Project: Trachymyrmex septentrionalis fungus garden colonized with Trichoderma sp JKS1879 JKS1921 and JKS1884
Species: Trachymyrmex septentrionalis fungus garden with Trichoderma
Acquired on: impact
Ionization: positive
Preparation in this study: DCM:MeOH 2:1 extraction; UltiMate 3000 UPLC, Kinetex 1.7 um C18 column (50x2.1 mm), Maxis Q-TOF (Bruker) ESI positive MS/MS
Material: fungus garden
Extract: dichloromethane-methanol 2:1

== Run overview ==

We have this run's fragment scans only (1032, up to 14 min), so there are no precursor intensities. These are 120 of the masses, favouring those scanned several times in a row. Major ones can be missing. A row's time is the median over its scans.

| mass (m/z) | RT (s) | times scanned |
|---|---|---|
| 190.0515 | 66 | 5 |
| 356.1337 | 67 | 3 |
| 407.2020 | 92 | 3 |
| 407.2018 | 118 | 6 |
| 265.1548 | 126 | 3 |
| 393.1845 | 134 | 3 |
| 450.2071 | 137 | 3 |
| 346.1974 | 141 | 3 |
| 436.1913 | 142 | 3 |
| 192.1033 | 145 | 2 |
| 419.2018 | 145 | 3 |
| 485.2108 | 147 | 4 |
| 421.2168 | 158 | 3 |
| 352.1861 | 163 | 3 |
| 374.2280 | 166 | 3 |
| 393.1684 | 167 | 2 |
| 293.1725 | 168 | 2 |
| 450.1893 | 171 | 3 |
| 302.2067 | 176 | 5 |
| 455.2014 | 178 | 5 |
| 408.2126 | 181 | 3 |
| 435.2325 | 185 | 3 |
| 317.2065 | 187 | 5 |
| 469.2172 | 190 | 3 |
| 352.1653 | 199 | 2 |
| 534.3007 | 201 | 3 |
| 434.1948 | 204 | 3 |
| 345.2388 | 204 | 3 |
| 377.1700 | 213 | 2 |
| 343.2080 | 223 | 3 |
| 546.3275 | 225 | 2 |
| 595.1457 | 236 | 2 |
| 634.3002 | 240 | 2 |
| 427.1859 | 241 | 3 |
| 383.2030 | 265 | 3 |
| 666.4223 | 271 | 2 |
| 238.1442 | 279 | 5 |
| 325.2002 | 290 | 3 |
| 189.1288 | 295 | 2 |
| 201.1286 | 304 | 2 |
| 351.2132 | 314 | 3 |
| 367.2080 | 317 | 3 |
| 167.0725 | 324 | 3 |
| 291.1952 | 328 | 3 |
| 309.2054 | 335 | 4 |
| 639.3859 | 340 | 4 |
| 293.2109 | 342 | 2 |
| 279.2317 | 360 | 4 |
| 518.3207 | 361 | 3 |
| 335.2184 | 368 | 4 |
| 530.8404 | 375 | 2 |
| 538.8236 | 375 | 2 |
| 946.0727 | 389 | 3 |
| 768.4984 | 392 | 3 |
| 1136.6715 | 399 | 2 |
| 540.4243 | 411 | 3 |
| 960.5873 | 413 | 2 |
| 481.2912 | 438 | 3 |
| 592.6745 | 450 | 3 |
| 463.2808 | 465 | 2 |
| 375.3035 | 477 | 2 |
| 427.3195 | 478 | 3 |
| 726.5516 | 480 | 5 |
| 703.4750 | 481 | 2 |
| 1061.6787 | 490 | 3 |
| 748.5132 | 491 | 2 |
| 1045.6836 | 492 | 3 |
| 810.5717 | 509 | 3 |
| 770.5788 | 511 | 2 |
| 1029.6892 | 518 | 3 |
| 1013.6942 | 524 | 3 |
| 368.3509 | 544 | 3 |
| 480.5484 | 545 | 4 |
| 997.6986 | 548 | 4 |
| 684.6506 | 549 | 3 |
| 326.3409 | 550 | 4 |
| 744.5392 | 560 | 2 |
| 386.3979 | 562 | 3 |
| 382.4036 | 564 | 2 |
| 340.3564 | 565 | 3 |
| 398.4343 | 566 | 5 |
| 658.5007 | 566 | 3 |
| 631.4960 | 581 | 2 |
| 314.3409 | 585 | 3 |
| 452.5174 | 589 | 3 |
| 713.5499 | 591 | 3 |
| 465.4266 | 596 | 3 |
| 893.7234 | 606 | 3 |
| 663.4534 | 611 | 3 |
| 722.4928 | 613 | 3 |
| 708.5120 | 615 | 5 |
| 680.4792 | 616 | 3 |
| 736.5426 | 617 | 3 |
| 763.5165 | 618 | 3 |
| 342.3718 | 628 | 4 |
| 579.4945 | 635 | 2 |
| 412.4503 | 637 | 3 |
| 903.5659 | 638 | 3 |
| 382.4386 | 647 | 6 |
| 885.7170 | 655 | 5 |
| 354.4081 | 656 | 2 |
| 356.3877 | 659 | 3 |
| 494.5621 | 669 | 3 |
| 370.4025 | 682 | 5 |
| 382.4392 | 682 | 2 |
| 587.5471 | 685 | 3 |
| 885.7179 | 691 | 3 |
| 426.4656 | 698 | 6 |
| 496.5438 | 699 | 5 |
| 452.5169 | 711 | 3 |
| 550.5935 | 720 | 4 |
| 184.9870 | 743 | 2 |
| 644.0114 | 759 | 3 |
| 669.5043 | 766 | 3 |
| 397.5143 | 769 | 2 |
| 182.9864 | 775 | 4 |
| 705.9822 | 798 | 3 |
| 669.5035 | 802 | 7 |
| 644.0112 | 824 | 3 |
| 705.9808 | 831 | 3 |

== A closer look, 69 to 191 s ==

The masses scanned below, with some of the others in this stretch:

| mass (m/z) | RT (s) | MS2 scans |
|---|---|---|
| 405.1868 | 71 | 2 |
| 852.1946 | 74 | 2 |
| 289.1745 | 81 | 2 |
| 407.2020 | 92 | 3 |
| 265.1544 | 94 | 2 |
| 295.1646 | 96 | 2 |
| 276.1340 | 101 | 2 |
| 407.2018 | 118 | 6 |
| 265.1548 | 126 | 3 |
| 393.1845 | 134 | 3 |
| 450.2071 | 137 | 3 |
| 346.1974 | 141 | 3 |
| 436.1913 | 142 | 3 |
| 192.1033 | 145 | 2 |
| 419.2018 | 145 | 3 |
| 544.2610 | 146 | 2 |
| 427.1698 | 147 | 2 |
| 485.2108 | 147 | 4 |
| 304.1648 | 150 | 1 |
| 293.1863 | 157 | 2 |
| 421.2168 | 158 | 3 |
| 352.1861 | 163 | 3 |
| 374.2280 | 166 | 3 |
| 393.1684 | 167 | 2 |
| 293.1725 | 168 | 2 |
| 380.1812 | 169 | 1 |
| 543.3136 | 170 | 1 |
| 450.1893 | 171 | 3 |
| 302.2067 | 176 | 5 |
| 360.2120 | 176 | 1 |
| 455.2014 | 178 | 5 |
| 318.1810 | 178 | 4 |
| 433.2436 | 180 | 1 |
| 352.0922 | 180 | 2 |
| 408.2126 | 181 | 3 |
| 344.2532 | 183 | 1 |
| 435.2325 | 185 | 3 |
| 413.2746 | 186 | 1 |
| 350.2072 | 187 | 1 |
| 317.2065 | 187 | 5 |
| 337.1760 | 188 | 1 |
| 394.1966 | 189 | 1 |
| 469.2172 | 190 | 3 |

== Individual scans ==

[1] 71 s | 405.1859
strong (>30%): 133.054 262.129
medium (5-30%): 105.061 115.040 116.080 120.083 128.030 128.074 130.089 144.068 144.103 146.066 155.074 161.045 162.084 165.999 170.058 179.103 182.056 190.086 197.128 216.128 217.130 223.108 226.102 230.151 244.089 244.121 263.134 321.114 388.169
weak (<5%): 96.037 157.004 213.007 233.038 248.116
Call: Low-mass fragments fit 120.083 C8H10N+, 115.040 C5H7O3+.

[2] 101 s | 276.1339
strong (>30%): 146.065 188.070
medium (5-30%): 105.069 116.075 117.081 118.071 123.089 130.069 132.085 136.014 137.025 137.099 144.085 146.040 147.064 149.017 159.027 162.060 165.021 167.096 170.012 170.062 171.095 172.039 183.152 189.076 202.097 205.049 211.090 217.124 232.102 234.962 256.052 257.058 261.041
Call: C14H18N3O3+; most likely C14H17N3O3 as [M+H]+. No structure assigned.
Annotated peaks: 202.097 = C11H12N3O+ (C3H6O2 lost); 188.070 = C11H10NO2+ (C3H8N2O lost); 170.062 = C11H8NO+; 137.025 = C7H5O3+; 105.069 = C8H9+
Ranked candidates for C14H17N3O3 [M+H]+: Alanyl-tryptophan, CC(N)C(=O)NC(Cc1c[nH]c2ccccc12)C(=O)O, p=0.38; none of these, p=0.62

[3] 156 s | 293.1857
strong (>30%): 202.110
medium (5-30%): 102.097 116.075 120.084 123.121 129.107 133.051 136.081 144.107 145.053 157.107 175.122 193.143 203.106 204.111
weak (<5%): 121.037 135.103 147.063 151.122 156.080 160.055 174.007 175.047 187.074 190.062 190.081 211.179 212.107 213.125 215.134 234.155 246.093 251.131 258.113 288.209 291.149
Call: Best ion formula, uncertain: C16H25N2O3+.
Annotated peaks: 213.125 = C10H17N2O3+ (C6H8 lost); 212.107 = C14H14NO+; 202.110 = C12H14N2O+•; 156.080 = C11H10N+; 145.053 = C9H7NO+•

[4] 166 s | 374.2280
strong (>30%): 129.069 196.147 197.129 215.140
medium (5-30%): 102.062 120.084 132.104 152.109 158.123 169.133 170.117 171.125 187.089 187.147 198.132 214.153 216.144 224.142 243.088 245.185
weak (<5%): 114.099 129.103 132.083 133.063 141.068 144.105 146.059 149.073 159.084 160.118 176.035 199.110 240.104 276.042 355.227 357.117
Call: C17H32N3O6+; most likely C17H31N3O6 as [M+H]+. No structure assigned.
Annotated peaks: 245.185 = C12H25N2O3+; 243.088 = C11H15O6+; 215.140 = C10H19N2O3+; 197.129 = C10H17N2O2+; 187.089 = C11H11N2O+; 176.035 = C9H6NO3+; 170.117 = C9H16NO2+; 141.068 = C6H9N2O2+; 132.104 = C6H14NO2+

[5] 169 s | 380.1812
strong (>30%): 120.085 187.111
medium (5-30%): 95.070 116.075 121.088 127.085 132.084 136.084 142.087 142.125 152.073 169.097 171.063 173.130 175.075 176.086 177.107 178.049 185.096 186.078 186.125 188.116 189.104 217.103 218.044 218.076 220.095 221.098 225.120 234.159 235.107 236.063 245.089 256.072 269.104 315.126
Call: Best ion formula, uncertain: C18H26N3O6+.
Annotated peaks: 269.104 = C13H17O6+; 245.089 = C10H15NO6+•; 218.044 = C6H8N3O6+; 217.103 = C17H13+; 189.104 = C11H13N2O+; 187.111 = C11H13N3+•; 186.125 = C8H16N3O2+; 186.078 = C8H12NO4+; 175.075 = C11H11O2+; 173.130 = C8H17N2O2+; 171.063 = C3H11N2O6+; 142.087 = C7H12NO2+
Ranked candidates for C18H25N3O6 [M+H]+: Val-Asp-Phe, CC(C)C(N)C(=O)NC(CC(=O)O)C(=O)NC(Cc1ccccc1)C(=O)O, p=0.09; Asp-Val-Phe, CC(C)C(NC(=O)C(N)CC(=O)O)C(=O)NC(Cc1ccccc1)C(=O)O, p=0.07; Phe-Asp-Val, CC(C)C(NC(=O)C(CC(=O)O)NC(=O)C(N)Cc1ccccc1)C(=O)O, p=0.03; none of these, p=0.81

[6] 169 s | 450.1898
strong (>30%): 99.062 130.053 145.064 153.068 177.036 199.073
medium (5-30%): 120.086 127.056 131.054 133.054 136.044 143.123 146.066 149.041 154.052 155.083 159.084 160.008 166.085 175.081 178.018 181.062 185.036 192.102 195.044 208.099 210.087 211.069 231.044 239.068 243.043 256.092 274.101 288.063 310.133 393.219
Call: C18H32N3O8S+; most likely C18H31N3O8S as [M+H]+. No structure assigned.
Annotated peaks: 239.068 = C10H11N2O5+; 210.087 = C9H12N3O3+; 208.099 = C11H14NO3+; 199.073 = C8H11N2O4+; 192.102 = C11H14NO2+; 181.062 = C8H9N2O3+; 178.018 = C5H8NO4S+; 175.081 = C8H15O2S+; 160.008 = C5H6NO3S+; 155.083 = C7H11N2O2+; 145.064 = C8H7N3+•; 136.044 = C4H10NO2S+; 133.054 = C8H7NO+•; 130.053 = C8H6N2+•; 127.056 = C10H7+

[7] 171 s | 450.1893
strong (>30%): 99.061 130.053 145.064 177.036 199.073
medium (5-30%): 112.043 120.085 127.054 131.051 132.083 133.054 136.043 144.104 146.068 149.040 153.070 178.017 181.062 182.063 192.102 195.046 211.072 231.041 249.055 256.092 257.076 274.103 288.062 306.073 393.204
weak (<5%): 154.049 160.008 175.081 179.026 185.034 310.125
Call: C18H32N3O8S+; most likely C18H31N3O8S as [M+H]+. No structure assigned. Class: Carboxylic acids and derivatives.
Annotated peaks: 310.125 = C10H20N3O8+; 249.055 = C8H13N2O5S+; 231.041 = C11H7N2O4+; 211.072 = C9H11N2O4+; 199.073 = C8H11N2O4+; 192.102 = C11H14NO2+; 181.062 = C8H9N2O3+; 178.017 = C5H8NO4S+; 175.081 = C8H15O2S+; 160.008 = C5H6NO3S+; 145.064 = C8H7N3+•; 136.043 = C4H10NO2S+; 133.054 = C8H7NO+•; 132.083 = C9H10N+; 130.053 = C8H6N2+•; 120.085 = C5H14NS+

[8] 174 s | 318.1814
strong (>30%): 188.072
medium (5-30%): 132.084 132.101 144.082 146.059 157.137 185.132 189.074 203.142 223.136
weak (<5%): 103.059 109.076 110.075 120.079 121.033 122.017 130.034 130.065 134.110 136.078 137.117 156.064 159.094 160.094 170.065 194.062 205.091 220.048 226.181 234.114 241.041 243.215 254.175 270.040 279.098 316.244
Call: C17H24N3O3+; most likely C17H23N3O3 as [M+H]+. No structure assigned.
Annotated peaks: 188.072 = C11H10NO2+; 144.082 = C10H10N+; 132.101 = C6H14NO2+

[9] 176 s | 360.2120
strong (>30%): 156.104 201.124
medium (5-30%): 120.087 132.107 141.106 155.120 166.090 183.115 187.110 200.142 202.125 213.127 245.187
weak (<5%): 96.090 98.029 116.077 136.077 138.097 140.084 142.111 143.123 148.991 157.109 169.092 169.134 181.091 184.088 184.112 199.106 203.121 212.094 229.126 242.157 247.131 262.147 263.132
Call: C16H30N3O6+; most likely C16H29N3O6 as [M+H]+. No structure assigned.
Annotated peaks: 247.131 = C10H19N2O5+; 245.187 = C12H25N2O3+; 201.124 = C9H17N2O3+; 183.115 = C9H15N2O2+; 156.104 = C8H14NO2+; 155.120 = C8H15N2O+

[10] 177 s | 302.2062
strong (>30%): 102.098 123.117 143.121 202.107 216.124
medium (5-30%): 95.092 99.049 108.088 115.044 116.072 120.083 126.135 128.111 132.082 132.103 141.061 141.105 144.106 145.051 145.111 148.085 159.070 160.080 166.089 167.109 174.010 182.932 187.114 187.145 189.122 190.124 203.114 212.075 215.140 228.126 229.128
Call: Best ion formula, uncertain: C14H28N3O4+. This scan alone may not settle the call.

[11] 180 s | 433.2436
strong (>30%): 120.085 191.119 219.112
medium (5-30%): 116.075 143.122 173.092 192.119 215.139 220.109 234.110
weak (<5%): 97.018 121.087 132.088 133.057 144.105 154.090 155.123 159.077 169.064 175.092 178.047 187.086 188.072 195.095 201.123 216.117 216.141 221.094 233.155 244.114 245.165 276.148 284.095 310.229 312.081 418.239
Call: C22H33N4O5+; most likely C22H32N4O5 as [M+H]+. No structure assigned.
Annotated peaks: 234.110 = C8H16N3O5+; 220.109 = C11H14N3O2+; 215.139 = C10H19N2O3+; 191.119 = C11H15N2O+; 178.047 = C4H8N3O5+; 173.092 = C7H13N2O3+; 159.077 = C6H11N2O3+
Ranked candidates for C22H32N4O5 [M+H]+: CC(NC(=O)C(N)Cc1ccccc1)C(=O)NC(C(=O)N1CCCC1C(=O)O)C(C)C (in silico), p=0.06; CC(N)C(=O)NC(Cc1ccccc1)C(=O)NC(C(=O)N1CCCC1C(=O)O)C(C)C (in silico), p=0.04; none of these, p=0.90

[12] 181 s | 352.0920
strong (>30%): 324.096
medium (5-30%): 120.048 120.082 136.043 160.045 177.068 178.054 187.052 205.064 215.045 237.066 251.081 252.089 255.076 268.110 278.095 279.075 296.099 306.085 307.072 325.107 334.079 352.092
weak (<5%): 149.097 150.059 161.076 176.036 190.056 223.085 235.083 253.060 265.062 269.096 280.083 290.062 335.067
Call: Mass differences fit C2H2O3 to 278.095. Low-mass fragments fit 120.082 C8H10N+.

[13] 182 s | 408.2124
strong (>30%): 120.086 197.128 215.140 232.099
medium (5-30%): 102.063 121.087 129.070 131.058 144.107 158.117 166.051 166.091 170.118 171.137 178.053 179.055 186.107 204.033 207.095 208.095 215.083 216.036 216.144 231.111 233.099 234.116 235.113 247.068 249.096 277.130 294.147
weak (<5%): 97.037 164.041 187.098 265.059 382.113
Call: [M+H]+ of C20H29N3O6; a weak lead is Glu-Ile-Phe, CCC(C)C(NC(=O)C(N)CCC(=O)O)C(=O)NC(Cc1ccccc1)C(=O)O or something close to it. Class: Polypeptides.
Annotated peaks: 294.147 = C14H20N3O4+; 235.113 = C17H15O+; 234.116 = C13H16NO3+; 232.099 = C13H14NO3+; 215.140 = C10H19N2O3+; 215.083 = C12H11N2O2+; 208.095 = C6H14N3O5+; 197.128 = C10H17N2O2+; 187.098 = C9H15O4+; 170.118 = C9H16NO2+; 166.051 = C8H8NO3+; 158.117 = C8H16NO2+; 129.070 = C10H9+; 121.087 = C5H13O3+
Ranked candidates for C20H29N3O6 [M+H]+: Glu-Ile-Phe, CCC(C)C(NC(=O)C(N)CCC(=O)O)C(=O)NC(Cc1ccccc1)C(=O)O, p=0.23; Glu-Leu-Phe, CC(C)CC(NC(=O)C(N)CCC(=O)O)C(=O)NC(Cc1ccccc1)C(=O)O, p=0.05; none of these, p=0.72

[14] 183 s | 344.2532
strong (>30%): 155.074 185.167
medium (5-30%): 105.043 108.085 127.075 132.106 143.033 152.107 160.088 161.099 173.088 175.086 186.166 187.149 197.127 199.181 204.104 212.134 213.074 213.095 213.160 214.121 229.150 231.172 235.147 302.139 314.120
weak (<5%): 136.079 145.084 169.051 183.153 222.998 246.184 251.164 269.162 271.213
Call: Best ion formula, uncertain: C17H34N3O4+.
Annotated peaks: 251.164 = C15H23O3+; 231.172 = C11H23N2O3+; 213.160 = C11H21N2O2+; 199.181 = C11H23N2O+; 187.149 = C14H19+; 185.167 = C10H21N2O+; 169.051 = C8H9O4+; 160.088 = C9H10N3+; 155.074 = C11H9N+•; 152.107 = C9H14NO+
Ranked candidates for C17H33N3O4 [M+H]+: Val-Ile-Ile, CCC(C)C(NC(=O)C(NC(=O)C(N)C(C)C)C(C)CC)C(=O)O, p=0.11; Ile-Val-Ile, CCC(C)C(N)C(=O)NC(C(=O)NC(C(=O)O)C(C)CC)C(C)C, p=0.07; Leu-Val-Leu, CC(C)CC(N)C(=O)NC(C(=O)NC(CC(C)C)C(=O)O)C(C)C, p=0.05; Ile-Val-Leu, CCC(C)C(N)C(=O)NC(C(=O)NC(CC(C)C)C(=O)O)C(C)C, p=0.04; Val-Ile-Leu, CCC(C)C(NC(=O)C(N)C(C)C)C(=O)NC(CC(C)C)C(=O)O, p=0.03; none of these, p=0.70

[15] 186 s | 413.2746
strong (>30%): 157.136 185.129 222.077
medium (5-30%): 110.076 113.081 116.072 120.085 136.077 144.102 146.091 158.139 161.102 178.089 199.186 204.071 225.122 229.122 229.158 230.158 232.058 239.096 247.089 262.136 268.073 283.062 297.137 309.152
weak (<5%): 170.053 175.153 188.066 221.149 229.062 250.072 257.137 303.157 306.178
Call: Best ion formula, uncertain: C20H37N4O5+. Much of the strong signal is not assigned to this ion.

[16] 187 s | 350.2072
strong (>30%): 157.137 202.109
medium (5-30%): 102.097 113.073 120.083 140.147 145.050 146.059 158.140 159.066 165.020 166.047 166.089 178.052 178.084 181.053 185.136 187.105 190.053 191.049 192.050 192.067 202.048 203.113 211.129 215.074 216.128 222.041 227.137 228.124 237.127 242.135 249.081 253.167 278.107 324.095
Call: Best ion formula, uncertain: C18H28N3O4+. Much of the strong signal is not assigned to this ion.

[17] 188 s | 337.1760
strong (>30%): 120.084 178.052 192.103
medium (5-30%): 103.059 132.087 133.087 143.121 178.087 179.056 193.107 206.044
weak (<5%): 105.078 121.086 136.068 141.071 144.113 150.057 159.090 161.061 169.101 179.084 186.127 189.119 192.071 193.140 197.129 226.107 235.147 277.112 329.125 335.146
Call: Best ion formula, uncertain: C17H25N2O5+.
Annotated peaks: 192.103 = C11H14NO2+; 178.087 = C10H12NO2+; 178.052 = C9H8NO3+

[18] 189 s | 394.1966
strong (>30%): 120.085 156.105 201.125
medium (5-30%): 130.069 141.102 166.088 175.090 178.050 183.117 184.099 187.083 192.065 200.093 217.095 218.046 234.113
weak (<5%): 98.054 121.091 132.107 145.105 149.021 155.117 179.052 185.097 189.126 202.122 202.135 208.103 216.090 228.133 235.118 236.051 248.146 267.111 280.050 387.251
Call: [M+H]+ of C19H27N3O6; a weak lead is Asp-Leu-Phe, CC(C)CC(NC(=O)C(N)CC(=O)O)C(=O)NC(Cc1ccccc1)C(=O)O or something close to it. Class: Polypeptides.
Annotated peaks: 234.113 = C13H16NO3+; 218.046 = C11H8NO4+; 201.125 = C9H17N2O3+; 200.093 = C9H14NO4+; 184.099 = C9H14NO3+; 183.117 = C14H15+; 178.050 = C9H8NO3+; 166.088 = C9H12NO2+; 149.021 = C3H5N2O5+; 141.102 = C7H13N2O+
Ranked candidates for C19H27N3O6 [M+H]+: Asp-Leu-Phe, CC(C)CC(NC(=O)C(N)CC(=O)O)C(=O)NC(Cc1ccccc1)C(=O)O, p=0.06; Asp-Ile-Phe, CCC(C)C(NC(=O)C(N)CC(=O)O)C(=O)NC(Cc1ccccc1)C(=O)O, p=0.05; none of these, p=0.89

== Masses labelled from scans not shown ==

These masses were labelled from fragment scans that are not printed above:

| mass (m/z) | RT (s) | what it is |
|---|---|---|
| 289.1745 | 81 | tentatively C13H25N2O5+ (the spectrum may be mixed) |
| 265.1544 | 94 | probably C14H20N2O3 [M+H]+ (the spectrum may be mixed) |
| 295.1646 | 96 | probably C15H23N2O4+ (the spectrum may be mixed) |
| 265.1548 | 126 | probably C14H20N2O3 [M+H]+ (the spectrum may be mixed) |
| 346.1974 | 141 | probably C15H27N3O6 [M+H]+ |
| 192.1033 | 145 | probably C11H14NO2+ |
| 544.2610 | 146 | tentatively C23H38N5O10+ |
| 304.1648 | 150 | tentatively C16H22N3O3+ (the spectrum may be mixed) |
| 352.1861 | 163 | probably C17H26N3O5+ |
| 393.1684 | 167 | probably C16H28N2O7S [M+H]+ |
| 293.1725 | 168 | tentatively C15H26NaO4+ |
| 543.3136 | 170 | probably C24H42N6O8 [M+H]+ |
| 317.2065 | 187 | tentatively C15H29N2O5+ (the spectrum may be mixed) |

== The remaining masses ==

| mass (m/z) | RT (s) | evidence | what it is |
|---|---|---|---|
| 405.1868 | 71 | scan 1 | not assigned |
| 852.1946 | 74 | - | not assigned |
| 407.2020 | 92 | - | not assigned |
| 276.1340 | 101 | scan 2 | probably C14H17N3O3 [M+H]+ |
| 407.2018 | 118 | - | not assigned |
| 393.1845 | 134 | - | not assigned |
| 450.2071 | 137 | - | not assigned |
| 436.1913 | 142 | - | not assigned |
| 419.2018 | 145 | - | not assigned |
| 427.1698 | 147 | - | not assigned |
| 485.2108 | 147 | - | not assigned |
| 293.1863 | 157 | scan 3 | tentatively C16H25N2O3+ |
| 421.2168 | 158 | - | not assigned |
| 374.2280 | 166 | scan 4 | probably C17H31N3O6 [M+H]+ |
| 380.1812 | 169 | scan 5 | tentatively C18H26N3O6+ |
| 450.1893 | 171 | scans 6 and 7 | probably C18H31N3O8S [M+H]+ |
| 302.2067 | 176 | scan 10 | tentatively C14H28N3O4+ |
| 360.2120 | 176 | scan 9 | probably C16H29N3O6 [M+H]+ |
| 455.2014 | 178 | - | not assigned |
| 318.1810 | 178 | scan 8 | probably C17H23N3O3 [M+H]+ |
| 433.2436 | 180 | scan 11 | probably C22H32N4O5 [M+H]+ |
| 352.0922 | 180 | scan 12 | not assigned |
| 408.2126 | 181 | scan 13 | tentatively Glu-Ile-Phe or an isomer, C20H29N3O6 [M+H]+ |
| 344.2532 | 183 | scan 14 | tentatively C17H34N3O4+ |
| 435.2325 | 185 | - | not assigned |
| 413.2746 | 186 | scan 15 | tentatively C20H37N4O5+ (the spectrum may be mixed) |
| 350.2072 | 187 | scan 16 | tentatively C18H28N3O4+ (the spectrum may be mixed) |
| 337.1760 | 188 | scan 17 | tentatively C17H25N2O5+ |
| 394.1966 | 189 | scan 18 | tentatively Asp-Leu-Phe or an isomer, C19H27N3O6 [M+H]+ |
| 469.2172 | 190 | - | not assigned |